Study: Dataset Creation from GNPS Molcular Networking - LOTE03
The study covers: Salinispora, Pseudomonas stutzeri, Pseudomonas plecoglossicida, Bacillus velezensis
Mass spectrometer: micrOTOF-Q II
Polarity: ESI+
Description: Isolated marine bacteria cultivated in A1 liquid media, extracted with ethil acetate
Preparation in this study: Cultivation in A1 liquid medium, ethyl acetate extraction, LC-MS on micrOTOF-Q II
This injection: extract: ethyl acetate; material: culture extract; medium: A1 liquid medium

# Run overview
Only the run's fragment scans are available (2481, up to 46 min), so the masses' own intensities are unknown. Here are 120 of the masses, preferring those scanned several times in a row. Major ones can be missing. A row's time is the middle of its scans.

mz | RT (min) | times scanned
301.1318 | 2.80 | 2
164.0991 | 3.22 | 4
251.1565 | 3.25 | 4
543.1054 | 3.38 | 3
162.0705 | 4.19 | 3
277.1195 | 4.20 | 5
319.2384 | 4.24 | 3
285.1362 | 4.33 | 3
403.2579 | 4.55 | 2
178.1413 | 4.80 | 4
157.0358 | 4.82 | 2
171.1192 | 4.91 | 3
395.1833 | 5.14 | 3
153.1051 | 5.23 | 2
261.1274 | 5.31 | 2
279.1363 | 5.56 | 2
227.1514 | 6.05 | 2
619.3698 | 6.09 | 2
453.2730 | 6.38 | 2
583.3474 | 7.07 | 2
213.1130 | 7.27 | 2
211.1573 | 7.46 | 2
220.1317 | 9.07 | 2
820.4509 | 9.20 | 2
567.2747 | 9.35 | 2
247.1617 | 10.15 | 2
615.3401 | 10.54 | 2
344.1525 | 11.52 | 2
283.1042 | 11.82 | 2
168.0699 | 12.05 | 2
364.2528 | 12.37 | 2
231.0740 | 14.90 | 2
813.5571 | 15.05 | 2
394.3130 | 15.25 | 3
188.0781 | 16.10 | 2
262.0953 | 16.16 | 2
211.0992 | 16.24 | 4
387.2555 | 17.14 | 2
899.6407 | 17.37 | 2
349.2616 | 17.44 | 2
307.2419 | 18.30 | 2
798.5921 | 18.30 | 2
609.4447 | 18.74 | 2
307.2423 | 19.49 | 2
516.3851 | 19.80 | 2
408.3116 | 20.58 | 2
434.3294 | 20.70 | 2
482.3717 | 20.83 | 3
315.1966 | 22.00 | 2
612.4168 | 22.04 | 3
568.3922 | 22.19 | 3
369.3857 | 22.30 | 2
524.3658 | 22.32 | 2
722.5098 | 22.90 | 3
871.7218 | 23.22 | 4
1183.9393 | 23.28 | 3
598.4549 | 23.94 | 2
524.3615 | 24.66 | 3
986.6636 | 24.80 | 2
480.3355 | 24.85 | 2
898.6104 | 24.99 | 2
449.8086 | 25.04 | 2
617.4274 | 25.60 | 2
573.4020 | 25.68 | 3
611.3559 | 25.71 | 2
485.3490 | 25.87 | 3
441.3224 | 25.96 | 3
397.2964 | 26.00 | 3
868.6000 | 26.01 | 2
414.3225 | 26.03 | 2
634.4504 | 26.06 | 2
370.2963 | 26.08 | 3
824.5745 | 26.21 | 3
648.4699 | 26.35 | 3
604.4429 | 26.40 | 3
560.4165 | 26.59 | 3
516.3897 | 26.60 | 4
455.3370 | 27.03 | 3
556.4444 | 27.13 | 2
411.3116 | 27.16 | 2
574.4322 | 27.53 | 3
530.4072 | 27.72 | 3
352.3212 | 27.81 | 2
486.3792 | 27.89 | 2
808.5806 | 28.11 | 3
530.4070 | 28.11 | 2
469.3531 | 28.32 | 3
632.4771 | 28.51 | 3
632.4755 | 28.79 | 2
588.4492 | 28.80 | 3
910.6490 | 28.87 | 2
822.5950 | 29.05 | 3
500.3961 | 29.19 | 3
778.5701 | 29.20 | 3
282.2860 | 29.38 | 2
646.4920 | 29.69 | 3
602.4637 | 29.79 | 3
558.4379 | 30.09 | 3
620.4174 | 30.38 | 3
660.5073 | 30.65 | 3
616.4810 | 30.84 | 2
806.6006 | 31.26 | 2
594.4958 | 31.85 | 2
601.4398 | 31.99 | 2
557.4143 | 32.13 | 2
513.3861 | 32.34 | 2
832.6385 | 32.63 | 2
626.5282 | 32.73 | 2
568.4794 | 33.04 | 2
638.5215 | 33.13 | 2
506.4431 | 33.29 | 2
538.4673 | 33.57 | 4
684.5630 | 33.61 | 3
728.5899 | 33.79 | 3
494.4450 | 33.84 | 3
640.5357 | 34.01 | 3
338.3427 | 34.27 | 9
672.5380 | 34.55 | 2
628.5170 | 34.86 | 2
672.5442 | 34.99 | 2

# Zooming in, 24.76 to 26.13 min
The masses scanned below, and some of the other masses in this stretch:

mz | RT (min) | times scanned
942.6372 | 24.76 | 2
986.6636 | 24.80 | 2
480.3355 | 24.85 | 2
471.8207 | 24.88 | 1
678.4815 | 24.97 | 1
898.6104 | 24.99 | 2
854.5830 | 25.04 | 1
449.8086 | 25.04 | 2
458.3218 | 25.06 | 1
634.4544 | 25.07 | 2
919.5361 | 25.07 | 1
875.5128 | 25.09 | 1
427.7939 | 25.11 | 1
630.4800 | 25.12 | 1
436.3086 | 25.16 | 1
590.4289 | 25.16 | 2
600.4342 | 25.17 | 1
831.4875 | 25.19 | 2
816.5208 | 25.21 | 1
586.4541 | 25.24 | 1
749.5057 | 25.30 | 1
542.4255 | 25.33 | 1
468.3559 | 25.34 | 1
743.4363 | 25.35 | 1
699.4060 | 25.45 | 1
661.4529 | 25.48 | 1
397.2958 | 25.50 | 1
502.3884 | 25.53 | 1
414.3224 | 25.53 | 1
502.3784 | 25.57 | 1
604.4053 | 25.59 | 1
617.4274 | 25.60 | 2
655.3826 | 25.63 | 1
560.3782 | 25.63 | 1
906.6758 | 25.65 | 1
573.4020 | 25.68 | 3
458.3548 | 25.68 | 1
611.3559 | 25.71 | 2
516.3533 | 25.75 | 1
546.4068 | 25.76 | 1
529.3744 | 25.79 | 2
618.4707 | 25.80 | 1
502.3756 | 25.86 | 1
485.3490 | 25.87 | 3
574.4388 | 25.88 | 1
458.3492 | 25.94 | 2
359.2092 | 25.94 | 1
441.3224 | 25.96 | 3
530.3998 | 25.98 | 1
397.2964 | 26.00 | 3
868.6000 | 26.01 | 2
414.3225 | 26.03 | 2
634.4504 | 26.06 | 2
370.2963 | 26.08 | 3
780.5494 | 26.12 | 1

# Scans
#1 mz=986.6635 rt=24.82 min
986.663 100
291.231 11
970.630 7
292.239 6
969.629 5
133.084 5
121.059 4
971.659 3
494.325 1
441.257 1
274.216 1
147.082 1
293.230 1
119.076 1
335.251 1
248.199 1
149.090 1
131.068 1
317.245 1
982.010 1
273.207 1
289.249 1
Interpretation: Neutral losses: NH3 to 969.629.

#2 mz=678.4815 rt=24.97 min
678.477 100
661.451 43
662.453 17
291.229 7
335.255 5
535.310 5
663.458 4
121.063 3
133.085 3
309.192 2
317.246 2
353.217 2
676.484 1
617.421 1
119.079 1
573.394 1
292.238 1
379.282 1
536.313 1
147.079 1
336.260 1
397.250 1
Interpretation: Ion formula C35H68NO11+; adduct and structure open. Estimated probability 0.96.
Annotated peaks: 121.063 = C8H9O+; 133.085 = C6H13O3+; 291.229 = C19H31O2+; 309.192 = C14H29O7+; 317.246 = C21H33O2+; 335.255 = C21H35O3+; 535.310 = C26H47O11+; 661.451 = C35H65O11+; 678.477 = C35H68NO11+ (precursor)

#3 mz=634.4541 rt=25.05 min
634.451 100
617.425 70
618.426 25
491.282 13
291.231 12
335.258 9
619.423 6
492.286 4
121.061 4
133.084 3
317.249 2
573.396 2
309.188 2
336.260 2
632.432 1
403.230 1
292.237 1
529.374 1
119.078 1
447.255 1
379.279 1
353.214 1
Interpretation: Ion formula C33H64NO10+; adduct and structure open. Estimated probability 0.91.
Annotated peaks: 291.231 = C19H31O2+; 335.258 = C21H35O3+; 491.282 = C24H43O10+; 617.425 = C33H61O10+; 634.451 = C33H64NO10+ (precursor)

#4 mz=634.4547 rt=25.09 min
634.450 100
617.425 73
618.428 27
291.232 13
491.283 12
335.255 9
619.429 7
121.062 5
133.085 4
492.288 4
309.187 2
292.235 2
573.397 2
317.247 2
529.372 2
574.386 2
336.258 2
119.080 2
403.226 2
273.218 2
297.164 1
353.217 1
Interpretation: Ion formula C33H64NO10+; adduct and structure open. Estimated probability 0.91.
Annotated peaks: 133.085 = C6H13O3+; 291.232 = C19H31O2+; 335.255 = C21H35O3+; 491.283 = C24H43O10+; 617.425 = C33H61O10+; 634.450 = C33H64NO10+ (precursor)

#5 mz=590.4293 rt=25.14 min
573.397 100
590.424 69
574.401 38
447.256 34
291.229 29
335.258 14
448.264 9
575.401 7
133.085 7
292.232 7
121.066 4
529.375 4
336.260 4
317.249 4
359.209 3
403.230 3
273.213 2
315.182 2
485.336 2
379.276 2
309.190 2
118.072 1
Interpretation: Best ion formula, uncertain: C31H60NO9+. Estimated probability 0.57.
Annotated peaks: 121.066 = C8H9O+; 291.229 = C19H31O2+; 447.256 = C22H39O9+; 573.397 = C31H57O9+; 590.424 = C31H60NO9+ (precursor)

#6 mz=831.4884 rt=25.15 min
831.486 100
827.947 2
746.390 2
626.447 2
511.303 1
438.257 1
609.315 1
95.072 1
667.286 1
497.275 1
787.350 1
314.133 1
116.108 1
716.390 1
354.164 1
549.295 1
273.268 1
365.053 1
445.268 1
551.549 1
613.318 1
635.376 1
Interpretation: Best ion formula, uncertain: C41H76KO14+. This ion alone may not settle the call. Estimated probability 0.69.
Annotated peaks: 511.303 = C26H48KO7+; 549.295 = C26H45O12+; 609.315 = C28H49O14+; 613.318 = C26H54KO13+; 635.376 = C30H60KO11+; 831.486 = C41H76KO14+ (precursor)

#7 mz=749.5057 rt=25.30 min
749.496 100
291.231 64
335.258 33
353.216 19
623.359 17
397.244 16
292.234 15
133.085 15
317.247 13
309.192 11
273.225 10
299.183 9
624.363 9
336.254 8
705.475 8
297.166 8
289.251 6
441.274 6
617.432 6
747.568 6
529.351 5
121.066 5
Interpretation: Best ion formula, uncertain: C39H73O13+. Estimated probability 0.59.
Annotated peaks: 121.066 = C8H9O+; 133.085 = C6H13O3+; 289.251 = C20H33O+; 291.231 = C19H31O2+; 297.166 = C23H21+; 309.192 = C14H29O7+; 317.247 = C21H33O2+; 335.258 = C21H35O3+; 353.216 = C16H33O8+; 397.244 = C18H37O9+; 441.274 = C20H41O10+; 617.432 = C33H61O10+; 623.359 = C30H55O13+; 705.475 = C37H69O12+
Structure candidates for C39H72O13 [M+H]+, most likely first: CCCCCCCCCc1ccc(OCCOCCOCCOCCOCCOCCOCCOCCOCCOCCOCCOCCO)cc1 (0.19); CCCCC(CCCC)c1ccc(OCCOCCOCCOCCOCCOCCOCCOCCOCCOCCOCCOCCO)cc1 (0.05); CCCCCC(C)(CC)c1ccc(OCCOCCOCCOCCOCCOCCOCCOCCOCCOCCOCCOCCO)cc1 (0.04); not listed (0.72)

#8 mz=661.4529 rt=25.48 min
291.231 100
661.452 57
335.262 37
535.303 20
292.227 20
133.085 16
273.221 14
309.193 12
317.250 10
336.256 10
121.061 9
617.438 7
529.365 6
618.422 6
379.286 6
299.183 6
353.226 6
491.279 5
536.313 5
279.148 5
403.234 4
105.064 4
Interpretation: Best ion formula, uncertain: C35H65O11+. This ion alone may not settle the call. Estimated probability 0.61.
Annotated peaks: 133.085 = C6H13O3+; 273.221 = C19H29O+; 291.231 = C19H31O2+; 309.193 = C14H29O7+; 317.250 = C21H33O2+; 335.262 = C21H35O3+; 353.226 = C27H29+; 379.286 = C23H39O4+; 403.234 = C20H35O8+; 529.365 = C25H53O11+; 661.452 = C35H65O11+ (precursor)

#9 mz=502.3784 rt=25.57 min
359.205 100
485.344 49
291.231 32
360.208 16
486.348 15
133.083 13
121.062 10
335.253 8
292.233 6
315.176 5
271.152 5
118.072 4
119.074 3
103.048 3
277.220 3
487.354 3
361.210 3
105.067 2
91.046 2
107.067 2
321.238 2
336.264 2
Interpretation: C27H52NO7+; most likely C27H48O7 as [M+NH4]+. No structure assigned. Estimated probability 0.95.
Annotated peaks: 271.152 = C14H23O5+; 359.205 = C18H31O7+; 485.344 = C27H49O7+
Structure candidates for C27H48O7 [M+NH4]+, most likely first: CCCCCCC(C)(C)c1ccc(OCCOCCOCCOCCOCCOCCO)cc1 (0.16); CCCCCCCCCc1ccc(OCCOCCOCCOCCOCCOCCO)cc1 (0.04); not listed (0.80)

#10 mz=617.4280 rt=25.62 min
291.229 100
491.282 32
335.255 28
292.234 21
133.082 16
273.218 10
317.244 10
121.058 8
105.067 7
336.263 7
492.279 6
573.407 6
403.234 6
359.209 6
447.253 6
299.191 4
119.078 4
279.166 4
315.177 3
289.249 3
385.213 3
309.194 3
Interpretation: C33H61O10+; most likely C33H60O10 as [M+H]+. No structure assigned. Estimated probability 0.90.
Annotated peaks: 291.229 = C19H31O2+; 317.244 = C21H33O2+; 335.255 = C21H35O3+; 359.209 = C18H31O7+; 403.234 = C20H35O8+; 491.282 = C24H43O10+; 573.407 = C31H57O9+
Structure candidates for C33H60O10 [M+H]+, most likely first: Nonoxynol-9, CCCCCCCCCc1ccc(OCCOCCOCCOCCOCCOCCOCCOCCOCCO)cc1 (0.23); CCC(C)CC(C)(CC)c1ccc(OCCOCCOCCOCCOCCOCCOCCOCCOCCO)cc1 (0.05); CCCCCCCCCc1ccccc1OCCOCCOCCOCCOCCOCCOCCOCCOCCO (0.05); CCC(C)CCC(CC)c1ccc(OCCOCCOCCOCCOCCOCCOCCOCCOCCO)cc1 (0.03); CCCCCCC(C)(C)c1ccc(OCCOCCOCCOCCOCCOCCOCCOCCOCCO)cc1 (0.03); not listed (0.61)

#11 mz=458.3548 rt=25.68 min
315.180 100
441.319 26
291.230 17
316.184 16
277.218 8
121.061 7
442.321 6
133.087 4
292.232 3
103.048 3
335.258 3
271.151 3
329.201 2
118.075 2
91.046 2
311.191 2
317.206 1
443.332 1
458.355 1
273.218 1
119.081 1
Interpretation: C25H48NO6+; most likely C25H44O6 as [M+NH4]+. No structure assigned. Estimated probability 0.92.
Annotated peaks: 315.180 = C16H27O6+; 441.319 = C25H45O6+
Structure candidates for C25H44O6 [M+NH4]+, most likely first: CCCCCCC(C)(C)c1ccc(OCCOCCOCCOCCOCCO)cc1 (0.26); CCCCCCCCCc1ccc(OCCOCCOCCOCCOCCO)cc1 (0.11); CCCCCC(C)(CC)c1ccc(OCCOCCOCCOCCOCCO)cc1 (0.04); not listed (0.59)

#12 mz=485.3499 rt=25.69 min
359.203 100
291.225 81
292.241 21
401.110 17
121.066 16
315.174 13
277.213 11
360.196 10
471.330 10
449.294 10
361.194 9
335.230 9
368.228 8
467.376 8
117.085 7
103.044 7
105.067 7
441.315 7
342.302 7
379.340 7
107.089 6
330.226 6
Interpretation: Best ion formula, uncertain: C27H49O7+. This ion alone may not settle the call. Estimated probability 0.67.
Annotated peaks: 121.066 = C8H9O+; 277.213 = C18H29O2+; 359.203 = C18H31O7+; 471.330 = C26H47O7+

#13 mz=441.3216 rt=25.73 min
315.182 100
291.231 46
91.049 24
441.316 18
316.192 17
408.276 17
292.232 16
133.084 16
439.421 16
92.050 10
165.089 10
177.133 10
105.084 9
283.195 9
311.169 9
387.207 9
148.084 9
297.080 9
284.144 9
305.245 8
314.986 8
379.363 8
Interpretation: Best ion formula, uncertain: C25H45O6+. This ion alone may not settle the call. Estimated probability 0.73.
Annotated peaks: 291.231 = C19H31O2+; 305.245 = C20H33O2+; 315.182 = C16H27O6+; 441.316 = C25H45O6+ (precursor)

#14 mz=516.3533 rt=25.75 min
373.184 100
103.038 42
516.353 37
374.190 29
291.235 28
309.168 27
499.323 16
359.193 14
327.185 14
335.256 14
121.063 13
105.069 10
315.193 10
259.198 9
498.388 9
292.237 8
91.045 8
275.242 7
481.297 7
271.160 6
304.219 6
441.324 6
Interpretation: Neutral losses: NH3 to 499.323. Small ions: 103.038 C4H7O3+.

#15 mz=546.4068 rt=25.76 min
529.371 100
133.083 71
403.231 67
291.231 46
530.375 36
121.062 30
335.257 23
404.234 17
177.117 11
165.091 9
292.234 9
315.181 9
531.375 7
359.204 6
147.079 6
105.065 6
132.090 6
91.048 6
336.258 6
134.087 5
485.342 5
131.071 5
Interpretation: Ion formula C29H56NO8+; adduct and structure open. Estimated probability 0.92.
Annotated peaks: 131.071 = C6H11O3+; 147.079 = C10H11O+; 165.091 = C10H13O2+; 291.231 = C19H31O2+; 315.181 = C16H27O6+; 359.204 = C18H31O7+; 403.231 = C20H35O8+; 485.342 = C27H49O7+; 529.371 = C29H53O8+

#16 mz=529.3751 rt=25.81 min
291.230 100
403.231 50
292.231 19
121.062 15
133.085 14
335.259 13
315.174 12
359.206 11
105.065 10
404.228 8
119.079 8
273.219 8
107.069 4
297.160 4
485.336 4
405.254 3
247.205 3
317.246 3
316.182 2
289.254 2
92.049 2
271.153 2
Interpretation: Best ion formula, uncertain: C29H53O8+. This ion alone may not settle the call. Estimated probability 0.88.
Annotated peaks: 273.219 = C19H29O+; 291.230 = C19H31O2+; 335.259 = C21H35O3+; 359.206 = C18H31O7+; 403.231 = C20H35O8+

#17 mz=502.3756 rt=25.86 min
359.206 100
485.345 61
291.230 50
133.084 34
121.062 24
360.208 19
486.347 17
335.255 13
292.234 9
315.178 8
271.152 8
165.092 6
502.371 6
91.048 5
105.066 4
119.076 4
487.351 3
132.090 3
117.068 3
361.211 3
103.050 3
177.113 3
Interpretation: C27H52NO7+; most likely C27H48O7 as [M+NH4]+. No structure assigned. Estimated probability 0.95.
Annotated peaks: 165.092 = C10H13O2+; 271.152 = C14H23O5+; 315.178 = C16H27O6+; 359.206 = C18H31O7+; 485.345 = C27H49O7+; 502.371 = C27H52NO7+ (precursor)
Structure candidates for C27H48O7 [M+NH4]+, most likely first: CCCCCCC(C)(C)c1ccc(OCCOCCOCCOCCOCCOCCO)cc1 (0.16); CCCCCCCCCc1ccc(OCCOCCOCCOCCOCCOCCO)cc1 (0.04); not listed (0.80)

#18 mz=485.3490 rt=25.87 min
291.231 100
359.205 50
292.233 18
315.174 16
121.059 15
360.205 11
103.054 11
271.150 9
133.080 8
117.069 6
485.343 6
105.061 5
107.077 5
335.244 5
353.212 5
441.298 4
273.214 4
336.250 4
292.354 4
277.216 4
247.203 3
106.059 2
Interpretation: Elutes with scan 17, and the two masses fit one molecule, C27H48O7, as [M+NH4]+ there and [M+H]+ here. That would make the ion C27H49O7+.
Annotated peaks: 103.054 = C8H7+; 117.069 = C9H9+; 291.231 = C19H31O2+; 335.244 = C17H35O6+; 359.205 = C18H31O7+; 485.343 = C27H49O7+ (precursor)

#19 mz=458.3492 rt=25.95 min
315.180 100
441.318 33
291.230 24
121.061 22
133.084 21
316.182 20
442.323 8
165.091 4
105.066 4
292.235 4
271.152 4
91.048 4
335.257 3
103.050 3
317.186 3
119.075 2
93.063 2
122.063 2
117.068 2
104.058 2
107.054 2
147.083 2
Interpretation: C25H48NO6+; most likely C25H44O6 as [M+NH4]+. No structure assigned. Estimated probability 0.93.
Annotated peaks: 165.091 = C10H13O2+; 271.152 = C14H23O5+; 315.180 = C16H27O6+; 441.318 = C25H45O6+
Structure candidates for C25H44O6 [M+NH4]+, most likely first: CCCCCCC(C)(C)c1ccc(OCCOCCOCCOCCOCCO)cc1 (0.26); CCCCCCCCCc1ccc(OCCOCCOCCOCCOCCO)cc1 (0.11); CCCCCC(C)(CC)c1ccc(OCCOCCOCCOCCOCCO)cc1 (0.04); not listed (0.59)

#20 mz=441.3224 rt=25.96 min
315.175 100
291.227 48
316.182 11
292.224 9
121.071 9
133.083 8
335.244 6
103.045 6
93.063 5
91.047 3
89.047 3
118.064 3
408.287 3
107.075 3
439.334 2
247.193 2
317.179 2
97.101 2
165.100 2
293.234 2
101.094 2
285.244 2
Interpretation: Comes out with scan 19, and together they fit one molecule, C25H44O6, as [M+NH4]+ there and [M+H]+ here. So this ion is probably C25H45O6+.

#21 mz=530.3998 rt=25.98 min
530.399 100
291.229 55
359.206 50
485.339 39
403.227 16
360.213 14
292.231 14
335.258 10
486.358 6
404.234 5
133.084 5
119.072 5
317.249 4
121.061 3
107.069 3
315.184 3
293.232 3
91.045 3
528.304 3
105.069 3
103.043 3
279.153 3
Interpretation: Neutral losses: C2H7N to 485.339. Small ions: 107.069 C4H11O3+.

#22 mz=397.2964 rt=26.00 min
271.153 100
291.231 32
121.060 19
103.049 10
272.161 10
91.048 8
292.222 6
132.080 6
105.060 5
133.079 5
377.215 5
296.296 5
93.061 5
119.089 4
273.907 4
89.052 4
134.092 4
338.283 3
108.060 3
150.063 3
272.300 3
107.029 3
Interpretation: Ion formula C23H41O5+; adduct and structure open. This ion alone may not settle the call. Estimated probability 0.94.
Annotated peaks: 271.153 = C14H23O5+; 291.231 = C19H31O2+

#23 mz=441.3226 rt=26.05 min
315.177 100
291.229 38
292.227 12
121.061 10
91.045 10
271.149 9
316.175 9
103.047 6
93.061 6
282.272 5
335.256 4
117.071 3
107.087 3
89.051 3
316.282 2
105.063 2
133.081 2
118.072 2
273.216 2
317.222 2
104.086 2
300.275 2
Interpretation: Appears at about the same time as scan 19, and together they fit one molecule, C25H44O6, as [M+NH4]+ there and [M+H]+ here. That would make the ion C25H45O6+.
Annotated peaks: 291.229 = C19H31O2+; 315.177 = C16H27O6+

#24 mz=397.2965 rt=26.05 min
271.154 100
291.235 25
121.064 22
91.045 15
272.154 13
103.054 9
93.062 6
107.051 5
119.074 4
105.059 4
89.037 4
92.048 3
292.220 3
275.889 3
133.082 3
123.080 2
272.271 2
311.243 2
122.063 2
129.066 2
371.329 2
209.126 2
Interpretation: Ion formula C23H41O5+; adduct and structure open. This ion alone may not settle the call. Estimated probability 0.96.
Annotated peaks: 103.054 = C8H7+; 107.051 = C7H7O+; 121.064 = C8H9O+; 271.154 = C14H23O5+; 291.235 = C19H31O2+

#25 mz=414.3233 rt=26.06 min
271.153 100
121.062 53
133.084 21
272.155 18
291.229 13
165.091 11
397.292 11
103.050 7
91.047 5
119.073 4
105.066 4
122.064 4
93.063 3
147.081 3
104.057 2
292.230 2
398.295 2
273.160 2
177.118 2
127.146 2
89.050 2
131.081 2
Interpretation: [M+NH4]+ of C23H40O5; a weak lead is CCCCCCC(C)(C)c1ccc(OCCOCCOCCOCCO)cc1 or something close to it. Estimated probability 0.51.
Annotated peaks: 165.091 = C10H13O2+; 271.153 = C14H23O5+; 397.292 = C23H41O5+
Structure candidates for C23H40O5 [M+NH4]+, most likely first: CCCCCCC(C)(C)c1ccc(OCCOCCOCCOCCO)cc1 (0.41); not listed (0.59)

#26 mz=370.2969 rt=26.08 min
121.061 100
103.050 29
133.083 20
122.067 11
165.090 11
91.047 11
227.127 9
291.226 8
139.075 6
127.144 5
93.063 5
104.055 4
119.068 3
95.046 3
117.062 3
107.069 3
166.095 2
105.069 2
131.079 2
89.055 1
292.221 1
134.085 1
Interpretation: Best ion formula, uncertain: C21H40NO4+. A better scan would help confirm this. Much of the strong signal is not assigned to this ion.

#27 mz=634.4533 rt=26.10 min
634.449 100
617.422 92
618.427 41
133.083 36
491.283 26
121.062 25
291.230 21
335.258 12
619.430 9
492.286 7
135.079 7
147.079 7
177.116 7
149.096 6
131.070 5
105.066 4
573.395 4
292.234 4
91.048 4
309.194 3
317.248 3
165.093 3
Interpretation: Ion formula C33H64NO10+; adduct and structure open. Estimated probability 0.91.
Annotated peaks: 131.070 = C6H11O3+; 135.079 = C9H11O+; 147.079 = C10H11O+; 149.096 = C10H13O+; 291.230 = C19H31O2+; 335.258 = C21H35O3+; 491.283 = C24H43O10+; 573.395 = C31H57O9+; 617.422 = C33H61O10+; 634.449 = C33H64NO10+ (precursor)

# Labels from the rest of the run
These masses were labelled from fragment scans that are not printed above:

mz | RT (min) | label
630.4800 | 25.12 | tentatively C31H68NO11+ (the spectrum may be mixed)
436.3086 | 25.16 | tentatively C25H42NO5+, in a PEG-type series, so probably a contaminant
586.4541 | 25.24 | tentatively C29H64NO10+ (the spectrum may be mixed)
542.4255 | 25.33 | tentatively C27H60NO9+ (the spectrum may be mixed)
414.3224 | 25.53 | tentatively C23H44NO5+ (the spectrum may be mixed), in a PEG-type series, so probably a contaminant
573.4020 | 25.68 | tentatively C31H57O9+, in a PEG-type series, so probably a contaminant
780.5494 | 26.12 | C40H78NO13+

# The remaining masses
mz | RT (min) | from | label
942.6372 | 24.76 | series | likely a PEG-type polymer or detergent, one of a series 44.026 Da apart in neutral mass
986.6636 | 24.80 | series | likely a PEG-type polymer or detergent, one of a series 44.026 Da apart in neutral mass
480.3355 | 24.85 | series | likely a PEG-type polymer or detergent, one of a series 44.026 Da apart in neutral mass
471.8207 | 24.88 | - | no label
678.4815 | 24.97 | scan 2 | C35H68NO11+, in a PEG-type series, so probably a contaminant
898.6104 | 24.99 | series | likely a PEG-type polymer or detergent, one of a series 44.026 Da apart in neutral mass
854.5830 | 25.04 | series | likely a PEG-type polymer or detergent, one of a series 44.026 Da apart in neutral mass
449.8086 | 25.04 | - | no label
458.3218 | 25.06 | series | likely a PEG-type polymer or detergent, one of a series 44.026 Da apart in neutral mass
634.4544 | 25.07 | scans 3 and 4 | C33H64NO10+, in a PEG-type series, so probably a contaminant
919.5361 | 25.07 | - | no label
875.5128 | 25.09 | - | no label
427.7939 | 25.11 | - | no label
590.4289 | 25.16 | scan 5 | tentatively C31H60NO9+, in a PEG-type series, so probably a contaminant
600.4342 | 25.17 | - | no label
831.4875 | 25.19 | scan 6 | tentatively C41H76KO14+
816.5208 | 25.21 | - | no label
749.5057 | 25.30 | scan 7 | tentatively C39H73O13+
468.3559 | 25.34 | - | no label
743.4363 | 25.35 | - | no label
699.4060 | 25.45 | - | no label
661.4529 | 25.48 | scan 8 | tentatively C35H65O11+, in a PEG-type series, so probably a contaminant
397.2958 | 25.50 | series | likely a PEG-type polymer or detergent, one of a series 44.026 Da apart in neutral mass
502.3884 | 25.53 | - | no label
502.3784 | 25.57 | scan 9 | probably C27H48O7 [M+NH4]+, in a PEG-type series, so probably a contaminant
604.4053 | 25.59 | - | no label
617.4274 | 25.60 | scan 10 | probably C33H60O10 [M+H]+, in a PEG-type series, so probably a contaminant
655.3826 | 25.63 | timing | probably [M+K]+ of the molecule that gives 617.4274 (C33H60O10), in a PEG-type series, so probably a contaminant
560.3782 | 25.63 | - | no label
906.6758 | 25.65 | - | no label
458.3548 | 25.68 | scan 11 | probably C25H44O6 [M+NH4]+, in a PEG-type series, so probably a contaminant
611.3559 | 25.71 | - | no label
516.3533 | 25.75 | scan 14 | no label
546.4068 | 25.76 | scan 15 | C29H56NO8+, in a PEG-type series, so probably a contaminant
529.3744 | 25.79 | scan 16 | tentatively C29H53O8+, in a PEG-type series, so probably a contaminant
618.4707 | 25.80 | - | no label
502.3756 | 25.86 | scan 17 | probably C27H48O7 [M+NH4]+, in a PEG-type series, so probably a contaminant
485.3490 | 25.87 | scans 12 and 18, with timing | probably [M+H]+ of the molecule that gives 502.3756 (C27H48O7), in a PEG-type series, so probably a contaminant
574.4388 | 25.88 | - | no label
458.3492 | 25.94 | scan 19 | probably C25H44O6 [M+NH4]+, in a PEG-type series, so probably a contaminant
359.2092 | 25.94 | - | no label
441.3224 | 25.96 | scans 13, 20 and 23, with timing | probably [M+H]+ of the molecule that gives 458.3492 (C25H44O6), in a PEG-type series, so probably a contaminant
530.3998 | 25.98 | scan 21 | no label
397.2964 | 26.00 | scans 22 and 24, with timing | probably [M+H]+ of the molecule that gives 414.3225 (tentatively CCCCCCC(C)(C)c1ccc(OCCOCCOCCOCCO)cc1 or an isomer), usually a lab contaminant
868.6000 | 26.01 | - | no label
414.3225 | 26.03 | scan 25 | tentatively CCCCCCC(C)(C)c1ccc(OCCOCCOCCOCCO)cc1 or an isomer, C23H40O5 [M+NH4]+, usually a lab contaminant
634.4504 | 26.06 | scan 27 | C33H64NO10+, in a PEG-type series, so probably a contaminant
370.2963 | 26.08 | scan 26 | tentatively C21H40NO4+ (the spectrum may be mixed), in a PEG-type series, so probably a contaminant

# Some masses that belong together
- At 25.60 min, 2 masses probably come from one molecule, C33H60O10, in a PEG-type series, so probably a contaminant: 617.4274 [M+H]+ and 655.3826 [M+K]+.
- At 25.86 min, 2 masses probably come from one molecule, C27H48O7, in a PEG-type series, so probably a contaminant: 502.3756 [M+NH4]+ and 485.3490 [M+H]+.
- At 25.94 min, 2 masses probably come from one molecule, C25H44O6, in a PEG-type series, so probably a contaminant: 458.3492 [M+NH4]+ and 441.3224 [M+H]+.
- At 26.03 min, 2 masses probably come from one molecule, tentatively CCCCCCC(C)(C)c1ccc(OCCOCCOCCOCCO)cc1 or an isomer (C23H40O5), usually a lab contaminant: 414.3225 [M+NH4]+ and 397.2964 [M+H]+.